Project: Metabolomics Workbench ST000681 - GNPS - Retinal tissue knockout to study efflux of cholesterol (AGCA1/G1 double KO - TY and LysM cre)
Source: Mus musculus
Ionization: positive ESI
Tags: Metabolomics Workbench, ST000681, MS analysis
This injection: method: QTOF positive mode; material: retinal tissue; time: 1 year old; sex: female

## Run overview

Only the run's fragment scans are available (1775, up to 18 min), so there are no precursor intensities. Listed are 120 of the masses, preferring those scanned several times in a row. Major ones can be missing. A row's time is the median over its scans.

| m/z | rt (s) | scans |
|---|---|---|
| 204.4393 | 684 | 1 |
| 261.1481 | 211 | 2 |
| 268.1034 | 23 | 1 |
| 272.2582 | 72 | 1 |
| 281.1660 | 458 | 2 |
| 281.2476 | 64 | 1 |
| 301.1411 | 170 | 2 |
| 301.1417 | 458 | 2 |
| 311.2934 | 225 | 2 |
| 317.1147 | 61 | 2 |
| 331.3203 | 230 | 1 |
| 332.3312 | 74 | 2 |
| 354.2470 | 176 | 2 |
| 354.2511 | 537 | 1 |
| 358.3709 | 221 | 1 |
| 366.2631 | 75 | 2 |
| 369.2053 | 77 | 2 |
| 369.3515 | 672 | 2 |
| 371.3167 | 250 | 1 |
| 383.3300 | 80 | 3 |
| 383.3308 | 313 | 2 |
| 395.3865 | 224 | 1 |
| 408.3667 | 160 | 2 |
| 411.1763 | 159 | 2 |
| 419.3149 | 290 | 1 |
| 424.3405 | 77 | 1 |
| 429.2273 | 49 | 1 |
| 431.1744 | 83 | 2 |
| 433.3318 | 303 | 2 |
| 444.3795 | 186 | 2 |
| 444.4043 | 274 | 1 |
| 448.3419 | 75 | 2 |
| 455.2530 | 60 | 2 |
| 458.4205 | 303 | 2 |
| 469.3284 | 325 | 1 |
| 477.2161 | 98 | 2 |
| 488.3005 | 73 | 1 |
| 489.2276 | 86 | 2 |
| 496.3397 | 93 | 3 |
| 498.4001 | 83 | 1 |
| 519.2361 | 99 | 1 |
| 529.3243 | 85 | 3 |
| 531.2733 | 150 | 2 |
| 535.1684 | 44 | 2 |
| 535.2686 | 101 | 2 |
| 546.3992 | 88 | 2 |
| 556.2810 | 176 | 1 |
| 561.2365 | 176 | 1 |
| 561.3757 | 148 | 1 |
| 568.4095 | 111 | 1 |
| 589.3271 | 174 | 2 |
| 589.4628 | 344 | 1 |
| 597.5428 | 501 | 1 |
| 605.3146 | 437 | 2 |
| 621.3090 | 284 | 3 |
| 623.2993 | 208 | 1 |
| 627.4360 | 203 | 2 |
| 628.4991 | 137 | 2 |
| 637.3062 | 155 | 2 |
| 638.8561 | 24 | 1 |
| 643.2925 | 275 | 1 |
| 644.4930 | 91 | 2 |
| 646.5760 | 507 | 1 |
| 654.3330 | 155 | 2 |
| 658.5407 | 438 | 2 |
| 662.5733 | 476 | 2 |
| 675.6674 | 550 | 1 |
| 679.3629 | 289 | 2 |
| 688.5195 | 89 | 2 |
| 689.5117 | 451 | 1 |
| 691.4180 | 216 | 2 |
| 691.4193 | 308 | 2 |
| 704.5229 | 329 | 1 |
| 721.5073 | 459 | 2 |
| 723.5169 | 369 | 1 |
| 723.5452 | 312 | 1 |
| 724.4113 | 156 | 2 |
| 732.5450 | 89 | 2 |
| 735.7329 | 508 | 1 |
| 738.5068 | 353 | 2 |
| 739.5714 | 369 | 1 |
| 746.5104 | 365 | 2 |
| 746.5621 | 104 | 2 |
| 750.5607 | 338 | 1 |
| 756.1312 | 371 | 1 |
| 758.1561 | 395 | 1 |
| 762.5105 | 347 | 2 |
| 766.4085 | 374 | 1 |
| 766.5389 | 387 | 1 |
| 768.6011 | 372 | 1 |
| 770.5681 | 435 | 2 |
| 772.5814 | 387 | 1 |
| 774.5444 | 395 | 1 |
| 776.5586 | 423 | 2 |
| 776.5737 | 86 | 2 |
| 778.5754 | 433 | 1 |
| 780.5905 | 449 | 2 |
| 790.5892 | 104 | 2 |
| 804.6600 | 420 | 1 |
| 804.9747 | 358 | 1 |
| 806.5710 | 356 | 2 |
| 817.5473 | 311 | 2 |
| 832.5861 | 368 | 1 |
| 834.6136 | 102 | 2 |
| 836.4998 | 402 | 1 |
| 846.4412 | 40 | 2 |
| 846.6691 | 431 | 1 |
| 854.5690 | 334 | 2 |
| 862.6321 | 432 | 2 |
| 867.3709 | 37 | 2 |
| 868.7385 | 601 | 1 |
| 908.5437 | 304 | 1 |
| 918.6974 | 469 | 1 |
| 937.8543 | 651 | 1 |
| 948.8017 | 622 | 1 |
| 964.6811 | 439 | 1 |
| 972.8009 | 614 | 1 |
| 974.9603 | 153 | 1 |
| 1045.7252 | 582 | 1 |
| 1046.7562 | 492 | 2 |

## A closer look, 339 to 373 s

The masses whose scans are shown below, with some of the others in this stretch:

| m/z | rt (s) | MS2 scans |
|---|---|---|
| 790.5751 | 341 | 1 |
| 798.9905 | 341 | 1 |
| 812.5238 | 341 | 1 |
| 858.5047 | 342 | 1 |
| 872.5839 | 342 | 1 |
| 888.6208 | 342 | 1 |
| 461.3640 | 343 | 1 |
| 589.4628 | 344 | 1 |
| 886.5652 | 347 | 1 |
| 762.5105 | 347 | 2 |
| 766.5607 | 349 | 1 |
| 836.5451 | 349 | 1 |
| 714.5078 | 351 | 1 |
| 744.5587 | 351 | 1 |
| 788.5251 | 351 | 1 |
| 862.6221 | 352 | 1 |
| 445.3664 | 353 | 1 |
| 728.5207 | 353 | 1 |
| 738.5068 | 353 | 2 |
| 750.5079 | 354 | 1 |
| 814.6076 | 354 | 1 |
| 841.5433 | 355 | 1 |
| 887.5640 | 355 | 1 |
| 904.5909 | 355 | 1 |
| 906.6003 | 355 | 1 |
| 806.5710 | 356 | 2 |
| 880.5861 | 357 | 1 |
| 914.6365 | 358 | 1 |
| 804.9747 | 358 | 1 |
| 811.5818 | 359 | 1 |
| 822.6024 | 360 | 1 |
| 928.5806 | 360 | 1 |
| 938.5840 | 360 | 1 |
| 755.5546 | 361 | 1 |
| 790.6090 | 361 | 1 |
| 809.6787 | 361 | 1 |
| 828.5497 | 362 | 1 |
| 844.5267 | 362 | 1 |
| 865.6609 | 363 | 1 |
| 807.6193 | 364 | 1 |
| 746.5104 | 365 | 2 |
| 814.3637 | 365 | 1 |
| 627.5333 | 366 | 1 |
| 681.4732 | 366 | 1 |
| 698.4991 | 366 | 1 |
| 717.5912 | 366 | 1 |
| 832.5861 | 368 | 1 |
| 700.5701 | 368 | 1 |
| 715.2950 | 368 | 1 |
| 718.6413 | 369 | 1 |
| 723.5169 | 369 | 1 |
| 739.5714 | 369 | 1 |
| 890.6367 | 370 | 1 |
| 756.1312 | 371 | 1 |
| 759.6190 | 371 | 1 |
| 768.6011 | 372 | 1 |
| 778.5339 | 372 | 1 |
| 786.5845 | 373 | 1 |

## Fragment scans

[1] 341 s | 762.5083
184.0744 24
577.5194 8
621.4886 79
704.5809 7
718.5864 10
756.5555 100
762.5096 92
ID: Tentative composition C43H73NO8P+.

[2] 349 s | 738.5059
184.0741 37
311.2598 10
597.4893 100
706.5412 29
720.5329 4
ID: The ion is C41H73NO8P+. Estimated probability 0.99. Class: Glycerophospholipids.
Peak assignments: m/z 184.0741 C5H15NO4P+; m/z 311.2598 C19H35O3+; m/z 597.4893 C39H65O4+

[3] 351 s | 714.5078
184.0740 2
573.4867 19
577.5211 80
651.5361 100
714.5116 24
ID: Tentative composition C39H73NO8P+.

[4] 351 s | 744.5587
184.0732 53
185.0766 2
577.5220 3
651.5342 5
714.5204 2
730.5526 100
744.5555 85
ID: Tentative composition C41H79NO8P+. A better scan would help confirm this.

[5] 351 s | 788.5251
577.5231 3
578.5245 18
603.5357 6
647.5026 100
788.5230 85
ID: phosphatidylethanolamine; PE 40:8; C45H74NO8P; [M+H]+.
Peak assignments: m/z 603.5357 C39H71O4+; m/z 788.5230 C45H75NO8P+ precursor

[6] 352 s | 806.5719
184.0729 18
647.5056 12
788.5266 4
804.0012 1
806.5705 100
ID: Tentatively the lipid PC 38:6 (C46H80NO8P, [M+H]+). Estimated probability 0.58.
Peak assignments: m/z 184.0729 C5H15NO4P+; m/z 806.5705 C46H81NO8P+ precursor

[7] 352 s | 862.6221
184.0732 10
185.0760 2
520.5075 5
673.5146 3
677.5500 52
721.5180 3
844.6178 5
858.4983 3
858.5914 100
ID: Tentative composition C46H88NO13+. A better scan would help confirm this.

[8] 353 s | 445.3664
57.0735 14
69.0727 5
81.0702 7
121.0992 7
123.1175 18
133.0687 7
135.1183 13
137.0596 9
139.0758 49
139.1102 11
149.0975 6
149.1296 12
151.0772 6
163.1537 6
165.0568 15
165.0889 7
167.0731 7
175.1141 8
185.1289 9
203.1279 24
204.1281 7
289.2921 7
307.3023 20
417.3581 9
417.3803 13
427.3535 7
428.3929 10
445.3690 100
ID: Tentative composition C29H49O3+. A better scan would help confirm this.

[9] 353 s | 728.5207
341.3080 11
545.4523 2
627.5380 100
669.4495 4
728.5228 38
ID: Ion C40H75NO8P+, likely [M+H]+ of C40H74NO8P; structure open. A better scan would help confirm this. Estimated probability 0.73.
Peak assignments: m/z 669.4495 C37H66O8P+ loss of C3H9N; m/z 728.5228 C40H75NO8P+ precursor

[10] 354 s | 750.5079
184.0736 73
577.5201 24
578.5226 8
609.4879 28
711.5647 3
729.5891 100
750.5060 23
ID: Elutes with scan 9, and the two masses fit one molecule, C40H74NO8P, as [M+H]+ there and [M+Na]+ here. Without that clue: Tentative composition C42H73NO8P+.

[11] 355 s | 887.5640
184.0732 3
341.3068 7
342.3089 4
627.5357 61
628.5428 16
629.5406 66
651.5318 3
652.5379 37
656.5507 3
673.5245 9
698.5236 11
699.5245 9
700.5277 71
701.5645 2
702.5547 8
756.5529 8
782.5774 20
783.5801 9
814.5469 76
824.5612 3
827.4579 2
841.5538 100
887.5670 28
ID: Tentative composition C47H84O13P+. Estimated probability 0.74. Class: Glycerophospholipids.
Peak assignments: m/z 341.3068 C21H41O3+; m/z 627.5357 C41H71O4+; m/z 628.5428 C41H72O4+•; m/z 887.5670 C47H84O13P+ precursor

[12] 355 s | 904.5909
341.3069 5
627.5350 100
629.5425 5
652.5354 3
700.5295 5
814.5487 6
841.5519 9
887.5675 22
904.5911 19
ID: Level 3: PI 38:4 | C47H83O13P | [M+NH4]+.
Peak assignments: m/z 341.3069 C21H41O3+; m/z 627.5350 C41H71O4+; m/z 700.5295 C39H75NO7P+; m/z 887.5675 C47H84O13P+ loss of NH3; m/z 904.5911 C47H87NO13P+ precursor

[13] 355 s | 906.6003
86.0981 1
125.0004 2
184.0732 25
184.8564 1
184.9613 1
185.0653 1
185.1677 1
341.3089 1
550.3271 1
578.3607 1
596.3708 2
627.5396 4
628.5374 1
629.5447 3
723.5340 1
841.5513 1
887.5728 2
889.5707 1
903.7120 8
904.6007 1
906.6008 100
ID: Level 3: PC 46:12 | C54H84NO8P | [M+H]+.
Peak assignments: m/z 125.0004 C2H6O4P+; m/z 184.0732 C5H15NO4P+; m/z 906.6008 C54H85NO8P+ precursor

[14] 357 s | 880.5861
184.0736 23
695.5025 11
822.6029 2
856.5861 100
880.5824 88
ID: Tentative composition C52H83NO8P+.

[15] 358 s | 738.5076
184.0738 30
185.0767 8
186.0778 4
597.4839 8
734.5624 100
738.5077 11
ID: Tentative composition C41H73NO8P+. Some main peaks are unassigned, so the spectrum may be mixed.

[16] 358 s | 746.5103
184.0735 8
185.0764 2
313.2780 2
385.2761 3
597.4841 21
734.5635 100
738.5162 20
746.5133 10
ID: Tentative composition C43H73NO7P+. A better scan would help confirm this. Some main peaks are unassigned, so the spectrum may be mixed.

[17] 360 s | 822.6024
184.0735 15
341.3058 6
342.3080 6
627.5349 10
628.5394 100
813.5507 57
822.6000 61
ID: Ion C47H85NO8P+, likely [M+H]+ of C47H84NO8P; structure open. Estimated probability 0.86. Class: Glycerophospholipids.
Peak assignments: m/z 184.0735 C5H15NO4P+; m/z 341.3058 C21H41O3+; m/z 627.5349 C41H71O4+; m/z 822.6000 C47H85NO8P+ precursor

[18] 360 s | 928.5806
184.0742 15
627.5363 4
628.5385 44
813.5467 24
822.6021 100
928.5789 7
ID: Appears at about the same time as scan 13, and together they fit one molecule, C54H84NO8P, as [M+H]+ there and [M+Na]+ here. Probably PC 46:12, C54H84NO8P, as [M+Na]+. Another ion of the same compound would help confirm this. Estimated probability 0.83.

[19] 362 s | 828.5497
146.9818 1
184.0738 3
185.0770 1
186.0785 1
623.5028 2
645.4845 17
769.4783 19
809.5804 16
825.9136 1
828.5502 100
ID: Ion C46H80NNaO8P+, likely [M+Na]+ of C46H80NO8P; structure open. Estimated probability 0.88. Class: Glycerophospholipids.
Peak assignments: m/z 769.4783 C43H71NaO8P+ loss of C3H9N; m/z 828.5502 C46H80NNaO8P+ precursor

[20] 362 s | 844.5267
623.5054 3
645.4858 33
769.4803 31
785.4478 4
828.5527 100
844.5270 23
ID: Appears at about the same time as scan 19, and together they fit one molecule, C46H80NO8P, as [M+Na]+ there and [M+K]+ here. So this ion is probably C46H80KNO8P+.

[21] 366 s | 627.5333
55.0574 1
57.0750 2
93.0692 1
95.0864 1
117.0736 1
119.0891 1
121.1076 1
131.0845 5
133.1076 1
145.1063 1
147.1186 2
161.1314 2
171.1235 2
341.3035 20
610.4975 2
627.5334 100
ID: Tentative composition C41H71O4+. Estimated probability 0.81. Class: Glycerolipids.
Peak assignments: m/z 93.0692 C7H9+; m/z 95.0864 C7H11+; m/z 341.3035 C21H41O3+; m/z 627.5334 C41H71O4+ precursor

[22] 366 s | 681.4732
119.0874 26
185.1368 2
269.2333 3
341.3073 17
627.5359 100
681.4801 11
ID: Tentative composition C42H65O7+. Another ion of the same compound would help confirm this. Some main peaks are unassigned, so the spectrum may be mixed.

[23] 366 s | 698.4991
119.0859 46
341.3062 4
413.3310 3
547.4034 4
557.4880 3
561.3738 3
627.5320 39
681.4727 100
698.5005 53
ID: Tentative composition C42H68NO7+. Estimated probability 0.58.
Peak assignments: m/z 119.0859 C9H11+; m/z 341.3062 C21H41O3+; m/z 681.4727 C42H65O7+ loss of NH3; m/z 698.5005 C42H68NO7+ precursor
Ranked candidates for C42H64O7 [M+NH4]+: CCCCCCCCCCCCCCCCCC(=O)OCC(O)C1OC(c2ccc(C)c(C)c2)OC2COC(c3ccc(C)c(C)c3)OC21 (14%); other (86%)

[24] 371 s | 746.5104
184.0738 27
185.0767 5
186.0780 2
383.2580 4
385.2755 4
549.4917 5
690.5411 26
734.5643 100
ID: Tentative composition C43H73NO7P+. A better scan would help confirm this. Some main peaks are unassigned, so the spectrum may be mixed.

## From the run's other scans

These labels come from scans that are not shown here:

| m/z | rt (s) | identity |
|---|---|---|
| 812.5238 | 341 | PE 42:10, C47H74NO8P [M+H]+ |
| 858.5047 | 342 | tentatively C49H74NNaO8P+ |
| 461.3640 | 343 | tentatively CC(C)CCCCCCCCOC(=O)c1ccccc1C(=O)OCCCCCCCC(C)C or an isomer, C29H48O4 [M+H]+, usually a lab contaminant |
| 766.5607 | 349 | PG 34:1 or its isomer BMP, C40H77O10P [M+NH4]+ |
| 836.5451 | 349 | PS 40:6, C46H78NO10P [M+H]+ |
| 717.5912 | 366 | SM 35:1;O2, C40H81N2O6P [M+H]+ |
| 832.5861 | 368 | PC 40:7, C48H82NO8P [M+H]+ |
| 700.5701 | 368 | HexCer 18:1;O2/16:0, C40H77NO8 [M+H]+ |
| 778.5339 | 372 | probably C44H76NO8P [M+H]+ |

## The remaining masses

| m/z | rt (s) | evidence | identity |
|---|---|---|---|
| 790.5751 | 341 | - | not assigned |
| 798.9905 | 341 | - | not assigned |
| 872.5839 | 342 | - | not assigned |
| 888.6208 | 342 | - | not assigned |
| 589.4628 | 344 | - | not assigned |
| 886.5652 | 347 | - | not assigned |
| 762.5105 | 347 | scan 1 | tentatively C43H73NO8P+ |
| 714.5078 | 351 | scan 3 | tentatively C39H73NO8P+ |
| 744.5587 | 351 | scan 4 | tentatively C41H79NO8P+ |
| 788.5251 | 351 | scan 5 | PE 40:8, C45H74NO8P [M+H]+ |
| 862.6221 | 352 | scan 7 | tentatively C46H88NO13+ |
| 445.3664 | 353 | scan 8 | tentatively C29H49O3+ |
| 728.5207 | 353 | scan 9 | probably C40H74NO8P [M+H]+ |
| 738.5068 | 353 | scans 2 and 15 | C41H73NO8P+ |
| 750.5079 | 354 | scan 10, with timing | tentatively C42H73NO8P+, though it may just be [M+Na]+ of the molecule that gives 728.5207 (C40H74NO8P) |
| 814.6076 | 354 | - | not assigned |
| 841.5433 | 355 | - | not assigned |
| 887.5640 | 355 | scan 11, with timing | probably [M+H]+ of the molecule that gives 904.5909 (PI 38:4) |
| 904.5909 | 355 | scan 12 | PI 38:4, C47H83O13P [M+NH4]+ |
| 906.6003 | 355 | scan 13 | PC 46:12, C54H84NO8P [M+H]+ |
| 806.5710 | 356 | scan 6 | tentatively PC 38:6, C46H80NO8P [M+H]+ |
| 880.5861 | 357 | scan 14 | tentatively C52H83NO8P+ |
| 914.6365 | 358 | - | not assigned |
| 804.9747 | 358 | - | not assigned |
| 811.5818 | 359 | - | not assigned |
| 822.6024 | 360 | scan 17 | probably C47H84NO8P [M+H]+ |
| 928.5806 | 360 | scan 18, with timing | probably [M+Na]+ of the molecule that gives 906.6003 (PC 46:12) |
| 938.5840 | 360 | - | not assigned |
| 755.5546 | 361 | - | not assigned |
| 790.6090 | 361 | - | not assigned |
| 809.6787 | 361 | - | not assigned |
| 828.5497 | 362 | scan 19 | probably C46H80NO8P [M+Na]+ |
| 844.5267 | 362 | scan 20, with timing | probably [M+K]+ of the molecule that gives 828.5497 (C46H80NO8P) |
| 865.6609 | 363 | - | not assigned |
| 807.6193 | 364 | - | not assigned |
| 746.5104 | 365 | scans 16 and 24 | tentatively C43H73NO7P+ (the spectrum may be mixed) |
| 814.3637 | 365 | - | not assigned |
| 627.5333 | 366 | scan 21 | tentatively C41H71O4+ |
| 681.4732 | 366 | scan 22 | tentatively C42H65O7+ (the spectrum may be mixed) |
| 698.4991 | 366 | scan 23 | tentatively C42H68NO7+ |
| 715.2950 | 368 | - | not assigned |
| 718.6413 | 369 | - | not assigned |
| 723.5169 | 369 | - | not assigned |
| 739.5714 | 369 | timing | probably [M+Na]+ of the molecule that gives 717.5912 (SM 35:1;O2) |
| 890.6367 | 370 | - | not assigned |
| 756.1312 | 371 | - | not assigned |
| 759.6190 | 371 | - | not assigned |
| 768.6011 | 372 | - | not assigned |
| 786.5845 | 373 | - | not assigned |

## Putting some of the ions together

- At 355 s, 2 masses probably come from one molecule, PI 38:4 (C47H83O13P): 904.5909 [M+NH4]+ and 887.5640 [M+H]+.
- At 355 s, 2 masses probably come from one molecule, PC 46:12 (C54H84NO8P): 906.6003 [M+H]+ and 928.5806 [M+Na]+.
- At 362 s, 2 masses probably come from one molecule, C46H80NO8P: 828.5497 [M+Na]+ and 844.5267 [M+K]+.
- At 366 s, 2 masses probably come from one molecule, SM 35:1;O2 (C40H81N2O6P): 717.5912 [M+H]+ and 739.5714 [M+Na]+.